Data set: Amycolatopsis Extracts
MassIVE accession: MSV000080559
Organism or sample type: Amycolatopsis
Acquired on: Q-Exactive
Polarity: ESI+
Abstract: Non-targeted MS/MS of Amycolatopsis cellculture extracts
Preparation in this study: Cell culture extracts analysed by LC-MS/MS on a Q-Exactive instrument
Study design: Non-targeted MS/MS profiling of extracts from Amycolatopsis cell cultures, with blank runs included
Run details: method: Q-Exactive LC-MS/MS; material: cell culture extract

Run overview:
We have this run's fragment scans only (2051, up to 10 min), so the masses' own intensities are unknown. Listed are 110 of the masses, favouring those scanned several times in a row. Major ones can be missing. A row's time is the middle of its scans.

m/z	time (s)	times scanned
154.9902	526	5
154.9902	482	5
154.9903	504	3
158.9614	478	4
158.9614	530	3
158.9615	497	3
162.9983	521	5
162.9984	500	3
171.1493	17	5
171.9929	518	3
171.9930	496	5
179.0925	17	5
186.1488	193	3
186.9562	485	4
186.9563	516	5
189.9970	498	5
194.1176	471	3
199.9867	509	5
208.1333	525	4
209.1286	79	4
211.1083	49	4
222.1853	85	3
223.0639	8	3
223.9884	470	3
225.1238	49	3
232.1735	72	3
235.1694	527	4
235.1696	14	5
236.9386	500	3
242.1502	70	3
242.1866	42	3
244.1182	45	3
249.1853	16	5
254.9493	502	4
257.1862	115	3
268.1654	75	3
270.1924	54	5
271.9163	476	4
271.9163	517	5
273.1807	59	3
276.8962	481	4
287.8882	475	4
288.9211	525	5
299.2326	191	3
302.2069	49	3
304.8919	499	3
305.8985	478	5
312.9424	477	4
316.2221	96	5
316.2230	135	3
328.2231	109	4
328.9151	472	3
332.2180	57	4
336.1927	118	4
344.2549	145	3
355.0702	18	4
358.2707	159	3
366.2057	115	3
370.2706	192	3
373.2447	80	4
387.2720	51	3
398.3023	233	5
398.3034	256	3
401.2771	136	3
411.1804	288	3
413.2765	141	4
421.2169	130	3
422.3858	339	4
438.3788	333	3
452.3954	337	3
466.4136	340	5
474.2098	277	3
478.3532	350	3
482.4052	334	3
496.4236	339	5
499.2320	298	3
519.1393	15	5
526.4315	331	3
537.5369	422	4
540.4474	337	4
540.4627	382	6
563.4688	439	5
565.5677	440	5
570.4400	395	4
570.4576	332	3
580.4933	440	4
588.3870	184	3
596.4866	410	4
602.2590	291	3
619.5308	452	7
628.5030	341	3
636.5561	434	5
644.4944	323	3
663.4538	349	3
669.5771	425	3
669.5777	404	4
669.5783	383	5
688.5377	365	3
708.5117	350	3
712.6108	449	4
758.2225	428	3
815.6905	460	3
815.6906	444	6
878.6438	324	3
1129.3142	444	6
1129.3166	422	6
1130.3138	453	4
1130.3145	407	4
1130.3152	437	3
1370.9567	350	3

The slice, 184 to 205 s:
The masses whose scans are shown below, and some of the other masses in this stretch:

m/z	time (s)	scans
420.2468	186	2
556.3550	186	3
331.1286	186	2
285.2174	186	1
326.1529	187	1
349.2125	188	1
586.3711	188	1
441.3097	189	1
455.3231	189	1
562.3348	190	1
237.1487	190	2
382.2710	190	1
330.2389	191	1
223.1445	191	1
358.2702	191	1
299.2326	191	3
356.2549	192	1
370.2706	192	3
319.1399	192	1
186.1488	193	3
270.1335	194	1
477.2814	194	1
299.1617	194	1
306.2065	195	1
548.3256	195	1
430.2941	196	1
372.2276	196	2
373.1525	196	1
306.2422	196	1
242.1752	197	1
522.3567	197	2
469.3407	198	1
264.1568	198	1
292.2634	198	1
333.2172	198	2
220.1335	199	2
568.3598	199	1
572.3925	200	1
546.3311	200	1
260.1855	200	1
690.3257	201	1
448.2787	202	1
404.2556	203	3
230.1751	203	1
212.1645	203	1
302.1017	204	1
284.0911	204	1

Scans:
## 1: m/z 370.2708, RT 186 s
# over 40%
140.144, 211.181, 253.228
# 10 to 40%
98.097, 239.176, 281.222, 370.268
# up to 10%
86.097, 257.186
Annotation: Ion formula probably C19H36N3O4+. This scan alone may not settle the call. Estimated probability 0.77.
Peaks: 86.097 C5H12N+ | 98.097 C6H12N+ | 140.144 C9H18N+ | 211.181 C12H23N2O+ loss of C7H13NO3 | 239.176 C13H23N2O2+ loss of C6H13NO2 | 253.228 C15H29N2O+ loss of C4H7NO3 | 257.186 C13H25N2O3+ loss of C6H11NO | 281.222 C16H29N2O2+ loss of C3H7NO2 | 370.268 precursor

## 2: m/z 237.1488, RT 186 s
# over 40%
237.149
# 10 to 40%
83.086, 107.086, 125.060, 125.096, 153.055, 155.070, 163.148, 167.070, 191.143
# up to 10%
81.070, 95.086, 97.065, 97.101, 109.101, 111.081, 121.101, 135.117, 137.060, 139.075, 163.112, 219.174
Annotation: Likely formula C14H20O3 ([M+H]+, ion C14H21O3+). Estimated probability 0.84.
Peaks: 81.070 C6H9+ loss of C8H12O3 | 83.086 C6H11+ loss of C8H10O3 | 95.086 C7H11+ loss of C7H10O3 | 97.065 C6H9O+ loss of C8H12O2 | 97.101 C7H13+ loss of C7H8O3 | 107.086 C8H11+ loss of C6H10O3 | 109.101 C8H13+ loss of C6H8O3 | 111.081 C7H11O+ loss of C7H10O2 | 121.101 C9H13+ loss of C5H8O3 | 125.060 C7H9O2+ loss of C7H12O | 125.096 C8H13O+ loss of C6H8O2 | 135.117 C10H15+ loss of C4H6O3 | 137.060 C8H9O2+ loss of C6H12O | 139.075 C8H11O2+ loss of C6H10O | 153.055 C8H9O3+ loss of C6H12 | 155.070 C8H11O3+ loss of C6H10 | 163.112 C11H15O+ loss of C3H6O2 | 163.148 C12H19+ loss of C2H2O3 | 167.070 C9H11O3+ loss of C5H10 | 191.143 C13H19O+ loss of CH2O2 | 237.149 precursor

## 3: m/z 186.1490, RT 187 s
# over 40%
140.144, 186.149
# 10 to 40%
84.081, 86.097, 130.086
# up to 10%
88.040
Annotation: Ion formula C10H20NO2+; adduct and structure open. Estimated probability 1.00. Likely class: Carboxylic acids and derivatives.
Peaks: 84.081 C5H10N+ loss of C5H10O2 | 86.097 C5H12N+ loss of C5H8O2 | 88.040 C3H6NO2+ loss of C7H14 | 130.086 C6H12NO2+ loss of C4H8 | 140.144 C9H18N+ loss of CH2O2 | 186.149 precursor

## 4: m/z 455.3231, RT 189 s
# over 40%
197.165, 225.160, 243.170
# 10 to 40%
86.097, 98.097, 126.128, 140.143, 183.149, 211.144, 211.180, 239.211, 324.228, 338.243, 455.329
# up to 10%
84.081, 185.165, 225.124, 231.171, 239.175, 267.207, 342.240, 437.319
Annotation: Likely formula C23H42N4O5 ([M+H]+, ion C23H43N4O5+). Estimated probability 0.93.
Peaks: 84.081 C5H10N+ | 86.097 C5H12N+ | 98.097 C6H12N+ | 126.128 C8H16N+ | 140.143 C9H18N+ | 183.149 C10H19N2O+ | 185.165 C10H21N2O+ | 197.165 C11H21N2O+ | 211.144 C11H19N2O2+ | 211.180 C12H23N2O+ | 225.124 C11H17N2O3+ | 225.160 C12H21N2O2+ | 231.171 C11H23N2O3+ | 239.175 C13H23N2O2+ | 239.211 C14H27N2O+ | 243.170 C12H23N2O3+ | 267.207 C15H27N2O2+ loss of C8H16N2O3 | 324.228 C17H30N3O3+ loss of C6H13NO2 | 338.243 C18H32N3O3+ loss of C5H11NO2 | 455.329 precursor

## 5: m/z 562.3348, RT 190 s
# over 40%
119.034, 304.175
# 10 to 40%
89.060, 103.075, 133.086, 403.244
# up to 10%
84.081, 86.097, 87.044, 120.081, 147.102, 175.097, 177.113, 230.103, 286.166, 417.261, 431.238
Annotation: Low-mass fragments fit 147.102 C7H15O3+, 120.081 C8H10N+, 89.060 C4H9O2+, 87.044 C4H7O2+, 86.097 C5H12N+, 84.081 C5H10N+. Formula candidates: C24H53NO11P+ 0.12.

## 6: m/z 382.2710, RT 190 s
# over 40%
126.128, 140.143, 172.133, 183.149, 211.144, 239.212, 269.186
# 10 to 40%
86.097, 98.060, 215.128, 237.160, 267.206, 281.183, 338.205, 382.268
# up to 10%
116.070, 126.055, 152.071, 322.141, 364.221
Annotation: Likely formula C20H35N3O4 ([M+H]+, ion C20H36N3O4+). Estimated probability 0.85. Likely class: Carboxylic acids and derivatives. This scan alone may not settle the call.
Peaks: 86.097 C5H12N+ | 98.060 C5H8NO+ | 116.070 C5H10NO2+ | 126.055 C6H8NO2+ | 126.128 C8H16N+ | 140.143 C9H18N+ | 152.071 C8H10NO2+ | 172.133 C9H18NO2+ | 183.149 C10H19N2O+ loss of C10H17NO3 | 211.144 C11H19N2O2+ loss of C9H17NO2 | 215.128 C11H19O4+ loss of C9H17N3 | 237.160 C13H21N2O2+ loss of C7H15NO2 | 239.212 C14H27N2O+ loss of C6H9NO3 | 267.206 C15H27N2O2+ loss of C5H9NO2 | 269.186 C14H25N2O3+ loss of C6H11NO | 382.268 precursor
Chance of each structure for C20H35N3O4 [M+H]+: 14% CCC(C)C(NC(=O)C(N)CC1CCCCC1)C(=O)N1CCCC1C(=O)O | 86% not listed

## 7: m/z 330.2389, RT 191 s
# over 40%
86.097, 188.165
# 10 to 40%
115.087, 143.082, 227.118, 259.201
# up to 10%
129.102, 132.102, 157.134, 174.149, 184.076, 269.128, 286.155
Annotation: Likely formula C16H31N3O4 ([M+H]+, ion C16H32N3O4+). Estimated probability 0.97. Likely class: Polypeptides.
Peaks: 86.097 C5H12N+ | 115.087 C5H11N2O+ | 129.102 C6H13N2O+ | 132.102 C6H14NO2+ loss of C10H18N2O2 | 143.082 C6H11N2O2+ loss of C10H21NO2 | 157.134 C8H17N2O+ loss of C8H15NO3 | 174.149 C9H20NO2+ loss of C7H12N2O2 | 188.165 C10H22NO2+ loss of C6H10N2O2 | 259.201 C13H27N2O3+ loss of C3H5NO

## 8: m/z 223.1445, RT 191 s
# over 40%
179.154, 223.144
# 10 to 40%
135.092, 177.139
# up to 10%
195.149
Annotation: Ion formula C12H19N2O2+; adduct and structure open. Estimated probability 0.98. Likely class: Diazines.
Peaks: 135.092 C8H11N2+ loss of C4H8O2 | 177.139 C11H17N2+ loss of CH2O2 | 179.154 C11H19N2+ loss of CO2 | 195.149 C11H19N2O+ loss of CO | 223.144 precursor

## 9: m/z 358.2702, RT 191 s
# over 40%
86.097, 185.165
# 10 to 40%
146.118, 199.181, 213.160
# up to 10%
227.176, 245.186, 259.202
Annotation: Likely formula C18H35N3O4 ([M+H]+, ion C18H36N3O4+). Estimated probability 0.96. Likely class: Polypeptides.
Peaks: 86.097 C5H12N+ | 146.118 C7H16NO2+ | 185.165 C10H21N2O+ loss of C8H15NO3 | 199.181 C11H23N2O+ loss of C7H13NO3 | 213.160 C11H21N2O2+ loss of C7H15NO2 | 227.176 C12H23N2O2+ loss of C6H13NO2 | 245.186 C12H25N2O3+ loss of C6H11NO | 259.202 C13H27N2O3+ loss of C5H9NO

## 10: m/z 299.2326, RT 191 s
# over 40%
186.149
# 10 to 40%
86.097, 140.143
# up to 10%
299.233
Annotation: Formula candidates: C16H31N2O3+ 0.90. If right, neutral C16H30N2O3, [M+H]+. Assuming C16H31N2O3+: fragment formulas: 186.149 C10H20NO2+, 140.143 C9H18N+, 86.097 C5H12N+.

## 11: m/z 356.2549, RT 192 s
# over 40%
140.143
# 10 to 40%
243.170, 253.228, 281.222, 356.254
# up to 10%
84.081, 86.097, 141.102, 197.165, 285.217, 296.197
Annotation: Ion formula probably C18H34N3O4+. Estimated probability 0.90.
Peaks: 84.081 C5H10N+ | 86.097 C5H12N+ | 140.143 C9H18N+ | 141.102 C7H13N2O+ | 197.165 C11H21N2O+ loss of C7H13NO3 | 243.170 C12H23N2O3+ loss of C6H11NO | 253.228 C15H29N2O+ loss of C3H5NO3 | 281.222 C16H29N2O2+ loss of C2H5NO2 | 285.217 C15H29N2O3+ loss of C3H5NO | 296.197 C15H26N3O3+ loss of C3H8O | 356.254 precursor

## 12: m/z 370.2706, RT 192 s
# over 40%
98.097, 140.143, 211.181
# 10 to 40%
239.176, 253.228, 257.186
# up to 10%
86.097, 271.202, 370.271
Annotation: Ion formula probably C19H36N3O4+. This scan alone may not settle the call. Estimated probability 0.77.
Peaks: 86.097 C5H12N+ | 98.097 C6H12N+ | 140.143 C9H18N+ | 211.181 C12H23N2O+ loss of C7H13NO3 | 239.176 C13H23N2O2+ loss of C6H13NO2 | 253.228 C15H29N2O+ loss of C4H7NO3 | 257.186 C13H25N2O3+ loss of C6H11NO | 271.202 C14H27N2O3+ loss of C5H9NO | 370.271 precursor

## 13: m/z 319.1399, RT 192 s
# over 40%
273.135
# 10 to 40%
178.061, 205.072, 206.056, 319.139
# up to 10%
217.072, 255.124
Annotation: Likely formula C15H18N4O4 ([M+H]+, ion C15H19N4O4+). Estimated probability 0.99. Likely class: Carboxylic acids and derivatives.
Peaks: 178.061 C8H8N3O2+ loss of C7H11NO2 | 205.072 C9H9N4O2+ loss of C6H10O2 | 206.056 C9H8N3O3+ loss of C6H11NO | 217.072 C10H9N4O2+ loss of C5H10O2 | 255.124 C14H15N4O+ loss of CH2O2 + H2O | 273.135 C14H17N4O2+ loss of CH2O2 | 319.139 precursor
Chance of each structure for C15H18N4O4 [M+H]+: 15% CCC(C)C(NC(=O)c1ccc2nc(C)[nH]c(=O)c2n1)C(=O)O (in silico) | 85% not listed

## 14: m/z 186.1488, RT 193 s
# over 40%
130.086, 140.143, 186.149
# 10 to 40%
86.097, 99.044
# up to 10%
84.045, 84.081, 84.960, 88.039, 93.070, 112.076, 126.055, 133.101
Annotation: Ion formula C10H20NO2+; adduct and structure open. Estimated probability 1.00. Likely class: Carboxylic acids and derivatives.
Peaks: 84.045 C4H6NO+ loss of C6H14O | 84.081 C5H10N+ loss of C5H10O2 | 86.097 C5H12N+ loss of C5H8O2 | 88.039 C3H6NO2+ loss of C7H14 | 93.070 C7H9+ | 99.044 C5H7O2+ loss of C5H13N | 112.076 C6H10NO+ loss of C4H10O | 130.086 C6H12NO2+ loss of C4H8 | 133.101 C10H13+ loss of 2 H2O + NH3 | 140.143 C9H18N+ loss of CH2O2 | 186.149 precursor

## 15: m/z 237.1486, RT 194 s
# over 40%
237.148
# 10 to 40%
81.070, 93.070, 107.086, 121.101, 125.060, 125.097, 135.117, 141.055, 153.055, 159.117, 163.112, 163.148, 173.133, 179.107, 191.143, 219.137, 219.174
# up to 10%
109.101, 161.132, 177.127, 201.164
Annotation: Likely formula C14H20O3 ([M+H]+, ion C14H21O3+). Estimated probability 0.79.
Peaks: 81.070 C6H9+ loss of C8H12O3 | 93.070 C7H9+ loss of C7H12O3 | 107.086 C8H11+ loss of C6H10O3 | 109.101 C8H13+ loss of C6H8O3 | 121.101 C9H13+ loss of C5H8O3 | 125.060 C7H9O2+ loss of C7H12O | 125.097 C8H13O+ loss of C6H8O2 | 135.117 C10H15+ loss of C4H6O3 | 141.055 C7H9O3+ loss of C7H12 | 153.055 C8H9O3+ loss of C6H12 | 159.117 C12H15+ loss of C2H6O3 | 161.132 C12H17+ loss of C2H4O3 | 163.112 C11H15O+ loss of C3H6O2 | 163.148 C12H19+ loss of C2H2O3 | 173.133 C13H17+ loss of CH2O2 + H2O | 177.127 C12H17O+ loss of C2H4O2 | 179.107 C11H15O2+ loss of C3H6O | 191.143 C13H19O+ loss of CH2O2 | 219.137 C14H19O2+ loss of H2O | 237.148 precursor

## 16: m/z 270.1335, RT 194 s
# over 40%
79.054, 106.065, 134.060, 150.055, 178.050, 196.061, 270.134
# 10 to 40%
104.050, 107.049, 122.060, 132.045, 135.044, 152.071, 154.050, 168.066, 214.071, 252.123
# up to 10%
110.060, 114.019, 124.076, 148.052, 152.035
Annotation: Likely formula C13H19NO5 ([M+H]+, ion C13H20NO5+). Estimated probability 0.79.
Peaks: 79.054 C6H7+ loss of C7H13NO5 | 104.050 C7H6N+ loss of C6H14O5 | 106.065 C7H8N+ loss of C6H12O5 | 107.049 C7H7O+ loss of C6H13NO4 | 110.060 C6H8NO+ loss of C7H12O4 | 114.019 C4H4NO3+ loss of C9H16O2 | 122.060 C7H8NO+ loss of C6H12O4 | 124.076 C7H10NO+ loss of C6H10O4 | 132.045 C8H6NO+ | 134.060 C8H8NO+ loss of C5H12O4 | 135.044 C8H7O2+ loss of C5H13NO3 | 150.055 C8H8NO2+ loss of C5H12O3 | 152.035 C7H6NO3+ loss of C6H14O2 | 152.071 C8H10NO2+ loss of C5H10O3 | 154.050 C7H8NO3+ loss of C6H12O2 | 168.066 C8H10NO3+ loss of C5H10O2 | 196.061 C9H10NO4+ loss of C4H10O | 214.071 C9H12NO5+ loss of C4H8 | 252.123 C13H18NO4+ loss of H2O | 270.134 precursor

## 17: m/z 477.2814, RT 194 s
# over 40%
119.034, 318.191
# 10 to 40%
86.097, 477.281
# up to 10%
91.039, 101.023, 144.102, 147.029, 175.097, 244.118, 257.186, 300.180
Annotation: Formula candidates: C22H41N2O9+ 0.65. If right, neutral C22H40N2O9, [M+H]+. Assuming C22H41N2O9+: fragment formulas: 318.191 C15H28NO6+, 300.180 C15H26NO5+, 257.186 C13H25N2O3+, 244.118 C11H18NO5+, 175.097 C8H15O4+, 147.029 C5H7O5+, 144.102 C7H14NO2+, 119.034 C4H7O4+, 101.023 C4H5O3+, 91.039 C3H7O3+, 86.097 C5H12N+.

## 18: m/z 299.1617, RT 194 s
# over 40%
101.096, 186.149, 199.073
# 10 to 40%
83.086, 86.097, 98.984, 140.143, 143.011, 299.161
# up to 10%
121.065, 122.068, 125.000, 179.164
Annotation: Low-mass fragments fit 140.143 C9H18N+, 101.096 C6H13O+, 86.097 C5H12N+, 83.086 C6H11+.

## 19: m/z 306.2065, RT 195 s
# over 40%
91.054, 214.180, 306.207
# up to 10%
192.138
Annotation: Likely formula C18H27NO3 ([M+H]+, ion C18H28NO3+). Estimated probability 0.91.
Peaks: 91.054 C7H7+ | 192.138 C12H18NO+ loss of C6H10O2 | 214.180 C12H24NO2+ loss of C6H4O | 306.207 precursor

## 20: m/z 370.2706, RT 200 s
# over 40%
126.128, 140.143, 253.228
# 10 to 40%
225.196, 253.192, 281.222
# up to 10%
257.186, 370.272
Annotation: Ion formula probably C19H36N3O4+. This scan alone may not settle the call. Estimated probability 0.75.
Peaks: 126.128 C8H16N+ | 140.143 C9H18N+ | 225.196 C13H25N2O+ loss of C6H11NO3 | 253.192 C14H25N2O2+ loss of C5H11NO2 | 253.228 C15H29N2O+ loss of C4H7NO3 | 257.186 C13H25N2O3+ loss of C6H11NO | 281.222 C16H29N2O2+ loss of C3H7NO2 | 370.272 precursor

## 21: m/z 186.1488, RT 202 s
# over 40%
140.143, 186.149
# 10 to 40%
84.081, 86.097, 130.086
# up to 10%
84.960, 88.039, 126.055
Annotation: Ion formula C10H20NO2+; adduct and structure open. Estimated probability 1.00. Likely class: Carboxylic acids and derivatives.
Peaks: 84.081 C5H10N+ loss of C5H10O2 | 86.097 C5H12N+ loss of C5H8O2 | 88.039 C3H6NO2+ loss of C7H14 | 130.086 C6H12NO2+ loss of C4H8 | 140.143 C9H18N+ loss of CH2O2 | 186.149 precursor

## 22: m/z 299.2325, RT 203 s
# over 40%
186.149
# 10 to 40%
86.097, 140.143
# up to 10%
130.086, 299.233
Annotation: Level 4: C16H30N2O3 | [M+H]+.
Peaks: 86.097 C5H12N+ | 130.086 C6H12NO2+ loss of C10H19NO | 140.143 C9H18N+ loss of C7H13NO3 | 186.149 C10H20NO2+ loss of C6H11NO | 299.233 precursor

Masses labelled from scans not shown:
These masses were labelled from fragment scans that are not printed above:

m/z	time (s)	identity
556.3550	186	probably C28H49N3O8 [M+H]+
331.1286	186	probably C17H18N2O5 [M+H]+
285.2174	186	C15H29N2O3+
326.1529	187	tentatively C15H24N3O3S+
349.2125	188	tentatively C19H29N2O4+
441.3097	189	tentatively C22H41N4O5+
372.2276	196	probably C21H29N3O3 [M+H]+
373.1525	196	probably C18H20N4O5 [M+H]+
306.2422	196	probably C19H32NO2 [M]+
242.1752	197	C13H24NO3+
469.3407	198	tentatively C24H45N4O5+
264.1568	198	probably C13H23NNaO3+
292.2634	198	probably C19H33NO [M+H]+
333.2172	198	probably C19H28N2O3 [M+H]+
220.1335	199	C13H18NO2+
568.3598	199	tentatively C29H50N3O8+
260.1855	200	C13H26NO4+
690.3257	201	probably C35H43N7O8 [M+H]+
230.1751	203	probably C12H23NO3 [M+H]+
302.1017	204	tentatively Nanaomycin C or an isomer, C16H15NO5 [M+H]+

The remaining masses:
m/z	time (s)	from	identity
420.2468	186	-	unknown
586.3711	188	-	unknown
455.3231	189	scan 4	probably C23H42N4O5 [M+H]+
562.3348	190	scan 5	unknown
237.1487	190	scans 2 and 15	probably C14H20O3 [M+H]+
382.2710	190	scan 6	probably C20H35N3O4 [M+H]+
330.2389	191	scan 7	probably C16H31N3O4 [M+H]+
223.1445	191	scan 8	C12H19N2O2+
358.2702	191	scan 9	probably C18H35N3O4 [M+H]+
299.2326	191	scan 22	probably C16H30N2O3 [M+H]+
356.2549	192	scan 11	tentatively C18H34N3O4+
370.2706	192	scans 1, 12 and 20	tentatively C19H36N3O4+
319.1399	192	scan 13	probably C15H18N4O4 [M+H]+
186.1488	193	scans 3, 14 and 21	C10H20NO2+
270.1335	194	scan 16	probably C13H19NO5 [M+H]+
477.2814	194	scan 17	unknown
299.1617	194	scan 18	unknown
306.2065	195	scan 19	probably C18H27NO3 [M+H]+
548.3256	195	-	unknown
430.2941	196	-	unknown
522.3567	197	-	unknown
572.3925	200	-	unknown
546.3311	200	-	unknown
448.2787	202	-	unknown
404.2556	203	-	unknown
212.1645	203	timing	probably [M+H-H2O]+ of the molecule that gives 230.1751 (C12H23NO3)
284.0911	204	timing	probably [M+H-H2O]+ of the molecule that gives 302.1017 (tentatively Nanaomycin C or an isomer)

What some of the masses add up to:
- At 203 s, 2 masses probably come from one molecule, C12H23NO3: 230.1751 [M+H]+ and 212.1645 [M+H-H2O]+.
- At 204 s, 2 masses probably come from one molecule, tentatively Nanaomycin C or an isomer (C16H15NO5): 302.1017 [M+H]+ and 284.0911 [M+H-H2O]+.